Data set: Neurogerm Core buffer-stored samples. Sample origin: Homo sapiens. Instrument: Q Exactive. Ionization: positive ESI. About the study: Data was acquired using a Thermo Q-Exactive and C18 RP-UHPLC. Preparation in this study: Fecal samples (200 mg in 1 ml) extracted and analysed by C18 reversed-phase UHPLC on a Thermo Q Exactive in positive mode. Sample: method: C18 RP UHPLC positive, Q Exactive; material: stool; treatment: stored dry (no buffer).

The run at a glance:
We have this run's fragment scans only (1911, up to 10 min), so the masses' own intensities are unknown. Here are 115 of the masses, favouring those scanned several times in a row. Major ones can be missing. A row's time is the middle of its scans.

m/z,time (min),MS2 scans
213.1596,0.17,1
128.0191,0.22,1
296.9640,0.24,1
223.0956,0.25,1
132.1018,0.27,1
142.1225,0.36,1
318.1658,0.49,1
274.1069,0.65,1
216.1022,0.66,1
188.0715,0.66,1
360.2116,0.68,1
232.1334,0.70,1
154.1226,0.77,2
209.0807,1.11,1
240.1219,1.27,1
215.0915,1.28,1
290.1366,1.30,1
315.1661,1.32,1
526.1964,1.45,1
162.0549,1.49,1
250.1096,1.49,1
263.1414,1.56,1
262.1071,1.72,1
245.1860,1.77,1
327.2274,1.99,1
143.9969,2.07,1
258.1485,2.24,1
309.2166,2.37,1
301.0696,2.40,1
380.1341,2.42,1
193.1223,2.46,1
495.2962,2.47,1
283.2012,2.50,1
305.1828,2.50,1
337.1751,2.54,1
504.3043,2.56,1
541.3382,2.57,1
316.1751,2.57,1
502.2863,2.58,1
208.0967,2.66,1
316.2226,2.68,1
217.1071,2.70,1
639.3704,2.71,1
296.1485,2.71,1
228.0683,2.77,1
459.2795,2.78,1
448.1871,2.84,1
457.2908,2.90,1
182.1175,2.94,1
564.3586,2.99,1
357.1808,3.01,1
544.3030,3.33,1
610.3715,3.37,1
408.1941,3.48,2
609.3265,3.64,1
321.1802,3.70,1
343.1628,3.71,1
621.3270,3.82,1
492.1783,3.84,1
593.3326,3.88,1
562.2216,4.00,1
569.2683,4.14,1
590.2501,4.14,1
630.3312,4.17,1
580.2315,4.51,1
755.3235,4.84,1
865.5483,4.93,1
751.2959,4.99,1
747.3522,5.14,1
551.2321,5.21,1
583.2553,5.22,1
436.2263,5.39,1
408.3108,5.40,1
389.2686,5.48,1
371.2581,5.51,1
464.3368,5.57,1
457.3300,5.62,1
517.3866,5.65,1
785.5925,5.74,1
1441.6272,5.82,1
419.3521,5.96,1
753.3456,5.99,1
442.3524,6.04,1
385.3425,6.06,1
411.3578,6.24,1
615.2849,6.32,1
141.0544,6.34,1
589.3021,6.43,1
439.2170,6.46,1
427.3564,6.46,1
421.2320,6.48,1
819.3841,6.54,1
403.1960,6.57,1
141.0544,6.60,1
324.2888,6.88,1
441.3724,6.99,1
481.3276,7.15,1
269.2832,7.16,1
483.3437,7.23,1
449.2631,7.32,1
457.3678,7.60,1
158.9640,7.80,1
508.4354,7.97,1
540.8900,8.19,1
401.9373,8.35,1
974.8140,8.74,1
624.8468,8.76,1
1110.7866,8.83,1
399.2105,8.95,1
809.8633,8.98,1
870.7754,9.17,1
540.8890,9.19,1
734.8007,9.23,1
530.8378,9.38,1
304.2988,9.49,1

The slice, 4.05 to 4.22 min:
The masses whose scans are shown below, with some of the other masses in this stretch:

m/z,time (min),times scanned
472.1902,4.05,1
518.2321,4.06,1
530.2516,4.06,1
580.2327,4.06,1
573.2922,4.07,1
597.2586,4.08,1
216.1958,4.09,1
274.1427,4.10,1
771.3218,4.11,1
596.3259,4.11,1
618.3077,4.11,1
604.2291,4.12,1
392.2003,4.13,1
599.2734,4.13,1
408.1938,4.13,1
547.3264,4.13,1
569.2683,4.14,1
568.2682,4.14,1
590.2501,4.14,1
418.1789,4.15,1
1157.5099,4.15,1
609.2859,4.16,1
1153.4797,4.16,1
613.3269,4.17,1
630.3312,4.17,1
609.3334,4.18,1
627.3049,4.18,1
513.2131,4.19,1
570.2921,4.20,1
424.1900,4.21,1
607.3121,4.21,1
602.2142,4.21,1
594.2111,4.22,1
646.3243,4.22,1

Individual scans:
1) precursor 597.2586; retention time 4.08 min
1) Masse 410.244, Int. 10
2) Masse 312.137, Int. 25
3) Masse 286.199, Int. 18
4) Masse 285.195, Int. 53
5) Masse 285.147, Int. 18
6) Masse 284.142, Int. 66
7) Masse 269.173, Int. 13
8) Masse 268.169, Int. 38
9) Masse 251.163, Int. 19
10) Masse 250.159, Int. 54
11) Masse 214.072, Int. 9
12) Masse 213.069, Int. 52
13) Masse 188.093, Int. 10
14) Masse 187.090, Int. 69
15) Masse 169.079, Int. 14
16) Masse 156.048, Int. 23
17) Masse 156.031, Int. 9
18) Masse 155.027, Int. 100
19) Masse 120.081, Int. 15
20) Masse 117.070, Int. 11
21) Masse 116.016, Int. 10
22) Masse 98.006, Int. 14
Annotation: Fragments with one fitting formula: 120.081 C8H10N+, 117.070 C9H9+.

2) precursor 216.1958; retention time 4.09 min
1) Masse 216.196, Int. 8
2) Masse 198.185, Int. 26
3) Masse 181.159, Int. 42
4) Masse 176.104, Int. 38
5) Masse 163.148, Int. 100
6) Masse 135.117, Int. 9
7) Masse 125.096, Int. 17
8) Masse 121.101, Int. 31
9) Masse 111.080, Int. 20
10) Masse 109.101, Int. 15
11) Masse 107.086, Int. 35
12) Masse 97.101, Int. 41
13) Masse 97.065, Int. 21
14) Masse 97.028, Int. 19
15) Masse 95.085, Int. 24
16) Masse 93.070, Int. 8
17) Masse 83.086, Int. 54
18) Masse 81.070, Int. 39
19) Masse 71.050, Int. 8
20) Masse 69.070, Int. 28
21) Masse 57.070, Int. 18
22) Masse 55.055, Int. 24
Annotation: The ion is C12H26NO2+.
Assigned peaks:
- 55.055 = C4H7+
- 57.070 = C4H9+
- 69.070 = C5H9+
- 71.050 = C4H7O+
- 81.070 = C6H9+
- 83.086 = C6H11+
- 93.070 = C7H9+
- 95.085 = C7H11+
- 97.065 = C6H9O+
- 97.101 = C7H13+
- 107.086 = C8H11+
- 109.101 = C8H13+
- 111.080 = C7H11O+
- 121.101 = C9H13+
- 135.117 = C10H15+
- 163.148 = C12H19+
- 181.159 = C12H21O+
- 198.185 = C12H24NO+
- 216.196 = C12H26NO2+ (precursor)

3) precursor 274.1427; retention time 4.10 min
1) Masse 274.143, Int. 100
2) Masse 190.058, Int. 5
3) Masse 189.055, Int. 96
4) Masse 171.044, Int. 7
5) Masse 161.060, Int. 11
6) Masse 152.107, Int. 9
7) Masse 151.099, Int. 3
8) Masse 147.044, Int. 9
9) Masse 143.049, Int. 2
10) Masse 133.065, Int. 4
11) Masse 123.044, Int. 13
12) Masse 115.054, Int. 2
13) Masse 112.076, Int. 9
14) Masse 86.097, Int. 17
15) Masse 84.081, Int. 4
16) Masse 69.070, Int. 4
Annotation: The ion is C16H20NO3+.
Assigned peaks:
- 86.097 = C5H12N+
- 112.076 = C6H10NO+
- 123.044 = C7H7O2+
- 147.044 = C9H7O2+
- 152.107 = C9H14NO+
- 161.060 = C10H9O2+
- 171.044 = C11H7O2+
- 189.055 = C11H9O3+
- 274.143 = C16H20NO3+ (precursor)

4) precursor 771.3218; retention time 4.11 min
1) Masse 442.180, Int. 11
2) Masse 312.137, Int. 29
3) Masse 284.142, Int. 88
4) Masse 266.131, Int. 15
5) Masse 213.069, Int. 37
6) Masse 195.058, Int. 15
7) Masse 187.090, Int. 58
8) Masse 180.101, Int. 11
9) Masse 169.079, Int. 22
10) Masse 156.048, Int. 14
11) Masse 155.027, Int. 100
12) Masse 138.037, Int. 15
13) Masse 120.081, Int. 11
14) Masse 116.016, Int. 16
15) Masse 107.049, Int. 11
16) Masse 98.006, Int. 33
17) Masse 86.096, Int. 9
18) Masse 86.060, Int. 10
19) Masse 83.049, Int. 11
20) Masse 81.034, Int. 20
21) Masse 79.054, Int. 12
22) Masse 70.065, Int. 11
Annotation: Fragments with one fitting formula: 120.081 C8H10N+, 86.096 C5H12N+, 86.060 C4H8NO+, 83.049 C5H7O+, 81.034 C5H5O+, 79.054 C6H7+, 70.065 C4H8N+.

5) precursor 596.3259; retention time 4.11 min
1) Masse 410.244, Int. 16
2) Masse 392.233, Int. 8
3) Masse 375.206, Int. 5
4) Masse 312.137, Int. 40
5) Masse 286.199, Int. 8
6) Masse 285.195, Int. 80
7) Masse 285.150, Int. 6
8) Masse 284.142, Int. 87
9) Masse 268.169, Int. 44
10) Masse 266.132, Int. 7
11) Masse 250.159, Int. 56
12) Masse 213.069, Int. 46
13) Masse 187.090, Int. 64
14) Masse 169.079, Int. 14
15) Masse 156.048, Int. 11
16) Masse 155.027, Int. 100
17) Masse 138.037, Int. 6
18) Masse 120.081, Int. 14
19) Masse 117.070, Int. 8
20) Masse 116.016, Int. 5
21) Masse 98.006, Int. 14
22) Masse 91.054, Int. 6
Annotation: Tentatively CC(C)C(NC(=O)N(C)Cc1csc(C(C)(C)O)n1)C(=O)NC(Cc1ccccc1)CC(O)C(N)Cc1ccccc1 (C32H45N5O4S, [M+H]+).
Assigned peaks:
- 91.054 = C7H7+
- 98.006 = C4H4NS+
- 116.016 = C4H6NOS+
- 117.070 = C9H9+
- 120.081 = C8H10N+
- 138.037 = C7H8NS+
- 155.027 = C6H7N2OS+
- 156.048 = C7H10NOS+
- 169.079 = C8H13N2S+
- 187.090 = C8H15N2OS+
- 266.132 = C13H20N3OS+
- 285.150 = C18H21O3+
- 285.195 = C18H25N2O+
- 410.244 = C24H32N3O3+
Chance of each structure for C32H45N5O4S [M+H]+:
- CC(C)C(NC(=O)N(C)Cc1csc(C(C)(C)O)n1)C(=O)NC(Cc1ccccc1)CC(O)C(N)Cc1ccccc1: 56%
- CC(C)C1=NC(CN(C)C(=O)NC(C(=O)NC(Cc2ccccc2)CC(O)C(N)Cc2ccccc2)C(C)C)=CS1=O: 4%
- CC(C)c1scc(CN(C)C(=O)NC(C(=O)NC(Cc2ccccc2)CC(O)C(N)Cc2ccccc2)C(C)C)[n+]1[O-]: 3%
- other: 37%

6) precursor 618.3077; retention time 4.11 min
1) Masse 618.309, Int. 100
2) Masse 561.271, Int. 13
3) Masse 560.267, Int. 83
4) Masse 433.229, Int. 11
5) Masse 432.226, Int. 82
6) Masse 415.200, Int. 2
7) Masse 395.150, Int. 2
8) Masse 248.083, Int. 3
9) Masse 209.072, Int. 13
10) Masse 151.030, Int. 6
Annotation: Comes out with scan 5, and together they fit one molecule, C32H45N5O4S, as [M+H]+ there and [M+Na]+ here. Tentatively CC(C)C(NC(=O)N(C)Cc1csc(C(C)(C)O)n1)C(=O)NC(Cc1ccccc1)CC(O)C(N)Cc1ccccc1 or a related isomer (C32H45N5O4S, [M+Na]+). Likely class: Carboxylic acids and derivatives.
Assigned peaks:
- 209.072 = C8H14N2NaOS+
- 432.226 = C24H31N3NaO3+
- 618.309 = C32H45N5NaO4S+ (precursor)
Chance of each structure for C32H45N5O4S [M+Na]+:
- CC(C)C(NC(=O)N(C)Cc1csc(C(C)(C)O)n1)C(=O)NC(Cc1ccccc1)CC(O)C(N)Cc1ccccc1: 27%
- other: 73%

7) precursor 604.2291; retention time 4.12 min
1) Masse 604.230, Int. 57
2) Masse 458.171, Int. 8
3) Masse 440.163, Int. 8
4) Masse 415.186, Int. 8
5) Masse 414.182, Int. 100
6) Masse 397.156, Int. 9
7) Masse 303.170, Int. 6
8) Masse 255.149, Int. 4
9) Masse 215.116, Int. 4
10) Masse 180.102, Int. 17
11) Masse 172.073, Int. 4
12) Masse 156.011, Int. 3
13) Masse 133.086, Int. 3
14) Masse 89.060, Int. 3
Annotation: Tentative composition C30H36NO12+. The selected precursor is its M+2 isotope peak.

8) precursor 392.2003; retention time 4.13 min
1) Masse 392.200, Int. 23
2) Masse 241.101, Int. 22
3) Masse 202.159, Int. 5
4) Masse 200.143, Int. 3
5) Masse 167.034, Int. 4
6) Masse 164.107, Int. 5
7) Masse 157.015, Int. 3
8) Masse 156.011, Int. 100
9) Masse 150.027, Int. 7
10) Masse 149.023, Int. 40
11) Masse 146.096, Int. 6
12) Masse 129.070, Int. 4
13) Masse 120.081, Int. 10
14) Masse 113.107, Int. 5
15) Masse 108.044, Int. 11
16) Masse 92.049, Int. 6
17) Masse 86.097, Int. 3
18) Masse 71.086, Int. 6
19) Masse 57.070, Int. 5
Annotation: Tentatively CC(C)CN(CC(O)C(N)Cc1ccccc1)S(=O)(=O)c1ccc(N)cc1 or a related isomer (C20H29N3O3S, [M+H]+).
Assigned peaks:
- 57.070 = C4H9+
- 71.086 = C5H11+
- 92.049 = C6H6N+
- 108.044 = C6H6NO+
- 113.107 = C6H13N2+
- 120.081 = C8H10N+
- 146.096 = C10H12N+
- 149.023 = C8H5O3+
- 156.011 = C6H6NO2S+
- 164.107 = C10H14NO+
- 202.159 = C14H20N+
- 241.101 = C11H17N2O2S+
- 392.200 = C20H30N3O3S+ (precursor)
Chance of each structure for C20H29N3O3S [M+H]+:
- CC(C)CN(CC(O)C(N)Cc1ccccc1)S(=O)(=O)c1ccc(N)cc1: 49%
- other: 51%

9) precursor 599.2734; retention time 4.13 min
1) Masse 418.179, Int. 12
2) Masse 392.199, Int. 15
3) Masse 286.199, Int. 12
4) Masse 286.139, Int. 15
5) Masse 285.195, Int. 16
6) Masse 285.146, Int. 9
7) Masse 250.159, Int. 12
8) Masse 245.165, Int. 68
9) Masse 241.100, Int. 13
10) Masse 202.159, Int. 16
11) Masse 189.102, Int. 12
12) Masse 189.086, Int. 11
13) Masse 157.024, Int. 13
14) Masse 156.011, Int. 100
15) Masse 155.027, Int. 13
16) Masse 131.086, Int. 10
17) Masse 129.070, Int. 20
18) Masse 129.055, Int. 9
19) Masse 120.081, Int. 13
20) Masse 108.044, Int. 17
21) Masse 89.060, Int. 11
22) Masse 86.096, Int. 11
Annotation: Fragments with one fitting formula: 131.086 C10H11+, 129.070 C10H9+, 129.055 C6H9O3+, 120.081 C8H10N+, 108.044 C6H6NO+, 89.060 C4H9O2+, 86.096 C5H12N+.

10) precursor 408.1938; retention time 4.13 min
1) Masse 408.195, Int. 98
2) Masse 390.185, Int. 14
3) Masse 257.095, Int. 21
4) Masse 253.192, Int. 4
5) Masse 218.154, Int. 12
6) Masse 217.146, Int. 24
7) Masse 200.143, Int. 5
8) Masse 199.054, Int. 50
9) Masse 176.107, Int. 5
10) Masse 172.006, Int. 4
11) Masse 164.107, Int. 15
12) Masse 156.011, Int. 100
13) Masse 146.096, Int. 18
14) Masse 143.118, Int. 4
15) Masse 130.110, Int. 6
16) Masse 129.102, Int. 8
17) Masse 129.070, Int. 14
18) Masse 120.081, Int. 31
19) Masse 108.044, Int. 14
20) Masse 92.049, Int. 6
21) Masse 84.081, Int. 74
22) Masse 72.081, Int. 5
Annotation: Tentatively CC(C)(O)CN(CC(O)C(N)Cc1ccccc1)S(=O)(=O)c1ccc(N)cc1 or a related isomer (C20H29N3O4S, [M+H]+).
Assigned peaks:
- 72.081 = C4H10N+
- 84.081 = C5H10N+
- 92.049 = C6H6N+
- 108.044 = C6H6NO+
- 120.081 = C8H10N+
- 129.070 = C10H9+
- 129.102 = C6H13N2O+
- 143.118 = C7H15N2O+
- 146.096 = C10H12N+
- 156.011 = C6H6NO2S+
- 164.107 = C10H14NO+
- 172.006 = C6H6NO3S+
- 176.107 = C11H14NO+
- 200.143 = C14H18N+
- 217.146 = C14H19NO+•
- 218.154 = C14H20NO+
- 253.192 = C14H25N2O2+
- 257.095 = C11H17N2O3S+
- 390.185 = C20H28N3O3S+
- 408.195 = C20H30N3O4S+ (precursor)
Chance of each structure for C20H29N3O4S [M+H]+:
- CC(C)(O)CN(CC(O)C(N)Cc1ccccc1)S(=O)(=O)c1ccc(N)cc1: 23%
- CC(CO)CN(CC(O)C(N)Cc1ccccc1)S(=O)(=O)c1ccc(N)cc1 (in silico): 8%
- other: 69%

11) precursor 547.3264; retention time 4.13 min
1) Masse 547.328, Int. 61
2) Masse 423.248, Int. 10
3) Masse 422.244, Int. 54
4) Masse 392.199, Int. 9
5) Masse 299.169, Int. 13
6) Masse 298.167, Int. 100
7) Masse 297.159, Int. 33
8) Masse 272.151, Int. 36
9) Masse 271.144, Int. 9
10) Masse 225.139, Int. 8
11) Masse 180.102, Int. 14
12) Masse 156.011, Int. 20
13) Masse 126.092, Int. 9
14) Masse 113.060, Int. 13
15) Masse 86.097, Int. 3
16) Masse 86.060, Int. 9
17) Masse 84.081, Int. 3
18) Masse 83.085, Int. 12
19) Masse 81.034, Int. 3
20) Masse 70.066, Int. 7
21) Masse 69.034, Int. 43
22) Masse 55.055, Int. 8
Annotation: Tentative composition C32H43N4O4+. This scan alone may not settle the call.
Assigned peaks:
- 55.055 = C4H7+
- 69.034 = C4H5O+
- 70.066 = C4H8N+
- 83.085 = C6H11+
- 86.060 = C4H8NO+
- 113.060 = C6H9O2+
- 126.092 = C7H12NO+
- 180.102 = C10H14NO2+
- 225.139 = C15H17N2+
- 271.144 = C16H19N2O2+
- 272.151 = C16H20N2O2+•
- 297.159 = C18H21N2O2+
- 298.167 = C18H22N2O2+•
- 422.244 = C25H32N3O3+
- 547.328 = C32H43N4O4+ (precursor)

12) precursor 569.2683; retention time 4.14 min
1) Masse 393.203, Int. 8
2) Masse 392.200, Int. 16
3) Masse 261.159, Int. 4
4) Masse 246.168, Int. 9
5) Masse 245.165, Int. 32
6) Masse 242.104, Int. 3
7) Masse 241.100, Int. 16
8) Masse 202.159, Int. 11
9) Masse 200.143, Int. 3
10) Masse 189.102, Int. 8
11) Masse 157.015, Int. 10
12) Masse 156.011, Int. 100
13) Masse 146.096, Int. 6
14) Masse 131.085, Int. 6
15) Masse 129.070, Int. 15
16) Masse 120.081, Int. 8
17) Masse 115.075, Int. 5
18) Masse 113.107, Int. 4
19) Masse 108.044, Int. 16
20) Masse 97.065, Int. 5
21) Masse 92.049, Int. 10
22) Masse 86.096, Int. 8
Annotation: Precursor loses C12H20O10 to 245.165. Fragments with one fitting formula: 146.096 C10H12N+, 131.085 C10H11+, 129.070 C10H9+, 120.081 C8H10N+, 115.075 C6H11O2+, 108.044 C6H6NO+, 97.065 C6H9O+, 92.049 C6H6N+, 86.096 C5H12N+.

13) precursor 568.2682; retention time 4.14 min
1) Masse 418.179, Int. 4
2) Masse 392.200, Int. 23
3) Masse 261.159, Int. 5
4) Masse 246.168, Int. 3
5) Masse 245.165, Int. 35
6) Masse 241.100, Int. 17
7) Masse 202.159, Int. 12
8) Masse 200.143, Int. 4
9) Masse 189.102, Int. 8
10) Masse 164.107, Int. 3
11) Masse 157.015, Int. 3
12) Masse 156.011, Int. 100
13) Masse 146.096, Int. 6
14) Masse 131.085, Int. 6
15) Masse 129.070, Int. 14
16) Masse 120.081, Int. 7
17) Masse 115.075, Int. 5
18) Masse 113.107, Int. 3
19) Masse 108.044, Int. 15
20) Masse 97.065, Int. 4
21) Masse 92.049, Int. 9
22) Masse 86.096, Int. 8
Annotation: Tentative composition C27H42N3O8S+.
Assigned peaks:
- 86.096 = C5H12N+
- 92.049 = C6H6N+
- 97.065 = C6H9O+
- 108.044 = C6H6NO+
- 115.075 = C6H11O2+
- 120.081 = C8H10N+
- 129.070 = C10H9+
- 131.085 = C10H11+
- 146.096 = C10H12N+
- 156.011 = C6H6NO2S+
- 189.102 = C11H13N2O+
- 202.159 = C14H20N+
- 245.165 = C15H21N2O+
- 261.159 = C15H21N2O2+
- 392.200 = C20H30N3O3S+
- 418.179 = C21H28N3O4S+

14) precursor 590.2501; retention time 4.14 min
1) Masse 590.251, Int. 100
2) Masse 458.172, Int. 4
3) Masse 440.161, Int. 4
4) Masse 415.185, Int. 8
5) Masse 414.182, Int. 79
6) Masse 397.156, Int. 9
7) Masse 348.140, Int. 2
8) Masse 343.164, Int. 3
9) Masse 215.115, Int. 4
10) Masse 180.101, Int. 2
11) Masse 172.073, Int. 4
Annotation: Tentative composition C27H41N3NaO8S+. Another ion of the same compound would help confirm this.
Assigned peaks:
- 172.073 = C9H11NNaO+
- 215.115 = C11H16N2NaO+
- 397.156 = C20H26N2NaO3S+
- 414.182 = C20H29N3NaO3S+
- 440.161 = C21H27N3NaO4S+
- 458.172 = C21H29N3NaO5S+
- 590.251 = C27H41N3NaO8S+ (precursor)

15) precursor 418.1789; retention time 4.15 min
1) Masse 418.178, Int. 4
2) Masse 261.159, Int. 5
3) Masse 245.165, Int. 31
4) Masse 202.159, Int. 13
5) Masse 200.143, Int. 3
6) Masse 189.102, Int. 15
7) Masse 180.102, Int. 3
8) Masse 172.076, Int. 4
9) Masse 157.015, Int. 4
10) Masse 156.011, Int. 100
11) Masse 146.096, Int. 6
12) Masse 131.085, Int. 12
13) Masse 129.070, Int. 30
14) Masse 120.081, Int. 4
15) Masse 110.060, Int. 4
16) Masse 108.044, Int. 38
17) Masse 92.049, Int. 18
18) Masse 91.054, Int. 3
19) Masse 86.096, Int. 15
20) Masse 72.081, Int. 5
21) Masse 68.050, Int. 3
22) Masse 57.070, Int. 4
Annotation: Tentatively CC(C)CN(CC1OC(=O)NC1Cc1ccccc1)S(=O)(=O)c1ccc(N)cc1 or a related isomer (C21H27N3O4S, [M+H]+).
Assigned peaks:
- 72.081 = C4H10N+
- 86.096 = C5H12N+
- 92.049 = C6H6N+
- 108.044 = C6H6NO+
- 110.060 = C6H8NO+
- 120.081 = C8H10N+
- 129.070 = C10H9+
- 131.085 = C10H11+
- 146.096 = C10H12N+
- 156.011 = C6H6NO2S+
- 172.076 = C11H10NO+
- 189.102 = C11H13N2O+
- 202.159 = C14H20N+
- 245.165 = C15H21N2O+
- 261.159 = C15H21N2O2+
- 418.178 = C21H28N3O4S+ (precursor)
Chance of each structure for C21H27N3O4S [M+H]+:
- CC(C)CN(CC1OC(=O)NC1Cc1ccccc1)S(=O)(=O)c1ccc(N)cc1: 34%
- CC(C)CN(CC(O)C(Cc1ccccc1)N=C=O)S(=O)(=O)c1ccc(N)cc1: 7%
- other: 59%

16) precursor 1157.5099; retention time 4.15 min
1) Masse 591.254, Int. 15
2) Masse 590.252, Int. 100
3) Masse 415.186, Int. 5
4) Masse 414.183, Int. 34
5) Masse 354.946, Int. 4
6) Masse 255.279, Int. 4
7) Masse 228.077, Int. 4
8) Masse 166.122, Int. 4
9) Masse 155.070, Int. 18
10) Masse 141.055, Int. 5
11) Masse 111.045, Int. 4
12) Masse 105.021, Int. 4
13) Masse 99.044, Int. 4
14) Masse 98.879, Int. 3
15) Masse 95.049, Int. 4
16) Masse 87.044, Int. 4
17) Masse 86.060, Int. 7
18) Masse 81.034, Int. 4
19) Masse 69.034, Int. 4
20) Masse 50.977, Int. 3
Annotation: Tentative composition C54H82N6NaO16S2+. Another ion of the same compound would help confirm this. Much of the strong signal is not assigned to this ion.

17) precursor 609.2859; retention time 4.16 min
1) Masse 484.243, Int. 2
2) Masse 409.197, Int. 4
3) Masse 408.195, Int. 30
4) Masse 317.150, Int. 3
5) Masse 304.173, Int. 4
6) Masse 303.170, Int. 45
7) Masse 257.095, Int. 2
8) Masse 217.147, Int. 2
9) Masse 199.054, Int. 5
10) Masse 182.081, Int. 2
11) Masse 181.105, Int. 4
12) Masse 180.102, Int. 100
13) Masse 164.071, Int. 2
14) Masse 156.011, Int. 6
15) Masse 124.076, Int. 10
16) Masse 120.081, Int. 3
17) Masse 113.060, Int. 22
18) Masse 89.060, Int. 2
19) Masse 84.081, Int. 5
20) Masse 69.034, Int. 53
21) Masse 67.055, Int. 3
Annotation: Fragments with one fitting formula: 124.076 C7H10NO+, 113.060 C6H9O2+, 69.034 C4H5O+.

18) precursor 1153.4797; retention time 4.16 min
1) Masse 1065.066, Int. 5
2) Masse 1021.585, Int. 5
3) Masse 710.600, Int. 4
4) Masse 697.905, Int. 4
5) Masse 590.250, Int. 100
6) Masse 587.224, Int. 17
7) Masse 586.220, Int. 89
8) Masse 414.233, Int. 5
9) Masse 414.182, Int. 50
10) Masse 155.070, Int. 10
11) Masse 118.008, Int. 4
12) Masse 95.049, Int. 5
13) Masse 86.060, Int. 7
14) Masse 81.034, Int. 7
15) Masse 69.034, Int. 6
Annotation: Fragments with one fitting formula: 155.070 C8H11O3+, 95.049 C6H7O+, 86.060 C4H8NO+, 81.034 C5H5O+, 69.034 C4H5O+.

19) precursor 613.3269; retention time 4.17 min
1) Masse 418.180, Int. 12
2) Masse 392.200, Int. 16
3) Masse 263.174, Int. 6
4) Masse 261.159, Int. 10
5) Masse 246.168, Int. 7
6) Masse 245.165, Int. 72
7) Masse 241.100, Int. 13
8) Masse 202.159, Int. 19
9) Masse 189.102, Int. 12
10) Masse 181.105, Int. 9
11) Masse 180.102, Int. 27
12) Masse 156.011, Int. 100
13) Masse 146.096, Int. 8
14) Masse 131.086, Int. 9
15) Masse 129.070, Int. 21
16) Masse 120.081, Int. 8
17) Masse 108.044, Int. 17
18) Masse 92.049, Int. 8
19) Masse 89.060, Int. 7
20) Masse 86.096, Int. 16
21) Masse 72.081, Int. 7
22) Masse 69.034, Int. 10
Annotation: Fragments with one fitting formula: 146.096 C10H12N+, 131.086 C10H11+, 129.070 C10H9+, 120.081 C8H10N+, 108.044 C6H6NO+, 92.049 C6H6N+, 89.060 C4H9O2+, 86.096 C5H12N+, 72.081 C4H10N+, 69.034 C4H5O+.

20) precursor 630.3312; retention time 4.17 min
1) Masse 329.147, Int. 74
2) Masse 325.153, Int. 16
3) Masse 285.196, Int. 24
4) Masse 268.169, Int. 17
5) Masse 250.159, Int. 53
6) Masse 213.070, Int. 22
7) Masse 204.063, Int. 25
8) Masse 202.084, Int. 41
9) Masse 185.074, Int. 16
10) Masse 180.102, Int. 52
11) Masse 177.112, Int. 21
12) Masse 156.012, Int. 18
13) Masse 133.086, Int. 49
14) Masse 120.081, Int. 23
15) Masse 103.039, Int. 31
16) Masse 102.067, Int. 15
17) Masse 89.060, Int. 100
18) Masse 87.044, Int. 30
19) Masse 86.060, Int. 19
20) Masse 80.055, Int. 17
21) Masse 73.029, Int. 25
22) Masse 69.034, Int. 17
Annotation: Fragments with one fitting formula: 133.086 C6H13O3+, 120.081 C8H10N+, 103.039 C4H7O3+, 89.060 C4H9O2+, 87.044 C4H7O2+, 86.060 C4H8NO+, 73.029 C3H5O2+, 69.034 C4H5O+.

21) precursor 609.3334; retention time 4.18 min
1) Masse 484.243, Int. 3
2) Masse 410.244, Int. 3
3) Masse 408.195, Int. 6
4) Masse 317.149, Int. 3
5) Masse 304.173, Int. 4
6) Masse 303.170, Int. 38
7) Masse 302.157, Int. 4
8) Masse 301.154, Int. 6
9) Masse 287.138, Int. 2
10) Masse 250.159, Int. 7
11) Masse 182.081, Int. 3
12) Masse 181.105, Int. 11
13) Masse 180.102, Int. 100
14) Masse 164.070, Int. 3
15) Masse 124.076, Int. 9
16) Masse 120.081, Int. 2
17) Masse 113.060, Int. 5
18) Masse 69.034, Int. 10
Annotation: Fragments with one fitting formula: 124.076 C7H10NO+, 69.034 C4H5O+.

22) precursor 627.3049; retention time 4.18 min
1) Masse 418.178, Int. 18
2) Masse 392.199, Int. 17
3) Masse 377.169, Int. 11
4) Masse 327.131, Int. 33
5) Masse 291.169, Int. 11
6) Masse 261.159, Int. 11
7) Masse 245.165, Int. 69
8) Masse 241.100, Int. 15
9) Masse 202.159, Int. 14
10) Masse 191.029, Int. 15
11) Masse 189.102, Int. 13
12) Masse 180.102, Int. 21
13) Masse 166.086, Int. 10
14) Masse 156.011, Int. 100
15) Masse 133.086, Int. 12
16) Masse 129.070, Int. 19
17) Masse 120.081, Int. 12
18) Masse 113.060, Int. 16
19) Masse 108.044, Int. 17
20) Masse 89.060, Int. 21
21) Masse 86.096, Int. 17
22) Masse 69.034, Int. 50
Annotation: Fragments with one fitting formula: 133.086 C6H13O3+, 129.070 C10H9+, 120.081 C8H10N+, 113.060 C6H9O2+, 108.044 C6H6NO+, 89.060 C4H9O2+, 86.096 C5H12N+, 69.034 C4H5O+.

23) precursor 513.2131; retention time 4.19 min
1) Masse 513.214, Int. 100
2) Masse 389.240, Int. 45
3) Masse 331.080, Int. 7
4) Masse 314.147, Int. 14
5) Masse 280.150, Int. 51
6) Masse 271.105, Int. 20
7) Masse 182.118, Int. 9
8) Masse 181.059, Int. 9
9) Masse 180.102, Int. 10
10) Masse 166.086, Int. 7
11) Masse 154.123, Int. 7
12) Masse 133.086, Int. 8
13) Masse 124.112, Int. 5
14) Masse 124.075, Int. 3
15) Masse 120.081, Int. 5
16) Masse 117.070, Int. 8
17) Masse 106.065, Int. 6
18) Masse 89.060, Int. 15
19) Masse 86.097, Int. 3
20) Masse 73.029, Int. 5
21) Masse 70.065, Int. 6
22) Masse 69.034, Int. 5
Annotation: Fragments with one fitting formula: 154.123 C9H16NO+, 133.086 C6H13O3+, 124.112 C8H14N+, 120.081 C8H10N+, 117.070 C9H9+, 106.065 C7H8N+, 89.060 C4H9O2+, 86.097 C5H12N+, 73.029 C3H5O2+, 70.065 C4H8N+, 69.034 C4H5O+.

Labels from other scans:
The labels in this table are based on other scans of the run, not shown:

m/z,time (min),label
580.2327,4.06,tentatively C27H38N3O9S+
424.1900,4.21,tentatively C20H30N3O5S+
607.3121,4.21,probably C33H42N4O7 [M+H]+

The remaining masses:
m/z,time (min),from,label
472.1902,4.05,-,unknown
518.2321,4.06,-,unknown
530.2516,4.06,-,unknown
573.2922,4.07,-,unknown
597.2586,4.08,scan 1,unknown
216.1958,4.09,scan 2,C12H26NO2+
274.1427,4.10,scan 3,C16H20NO3+
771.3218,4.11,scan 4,unknown
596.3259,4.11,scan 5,"tentatively CC(C)C(NC(=O)N(C)Cc1csc(C(C)(C)O)n1)C(=O)NC(Cc1ccccc1)CC(O)C(N)Cc1ccccc1, C32H45N5O4S [M+H]+"
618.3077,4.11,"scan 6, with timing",probably [M+Na]+ of the molecule that gives 596.3259 (C32H45N5O4S)
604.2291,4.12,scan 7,perhaps an isotope peak of C30H36NO12+
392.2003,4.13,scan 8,"tentatively CC(C)CN(CC(O)C(N)Cc1ccccc1)S(=O)(=O)c1ccc(N)cc1 or an isomer, C20H29N3O3S [M+H]+"
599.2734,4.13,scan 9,unknown
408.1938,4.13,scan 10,"tentatively CC(C)(O)CN(CC(O)C(N)Cc1ccccc1)S(=O)(=O)c1ccc(N)cc1 or an isomer, C20H29N3O4S [M+H]+"
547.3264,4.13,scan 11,tentatively C32H43N4O4+
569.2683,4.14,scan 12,unknown
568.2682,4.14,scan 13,tentatively C27H42N3O8S+
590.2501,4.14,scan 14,tentatively C27H41N3NaO8S+
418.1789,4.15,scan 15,"tentatively CC(C)CN(CC1OC(=O)NC1Cc1ccccc1)S(=O)(=O)c1ccc(N)cc1 or an isomer, C21H27N3O4S [M+H]+"
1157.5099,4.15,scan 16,tentatively C54H82N6NaO16S2+ (the spectrum may be mixed)
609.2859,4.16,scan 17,unknown
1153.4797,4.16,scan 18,unknown
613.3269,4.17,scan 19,unknown
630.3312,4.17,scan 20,unknown
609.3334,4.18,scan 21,unknown
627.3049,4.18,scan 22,unknown
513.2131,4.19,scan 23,unknown
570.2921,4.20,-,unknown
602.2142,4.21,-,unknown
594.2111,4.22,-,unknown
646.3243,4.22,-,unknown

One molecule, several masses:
- At 4.11 min, 2 masses probably come from one molecule, tentatively CC(C)C(NC(=O)N(C)Cc1csc(C(C)(C)O)n1)C(=O)NC(Cc1ccccc1)CC(O)C(N)Cc1ccccc1 (C32H45N5O4S): 596.3259 [M+H]+ and 618.3077 [M+Na]+.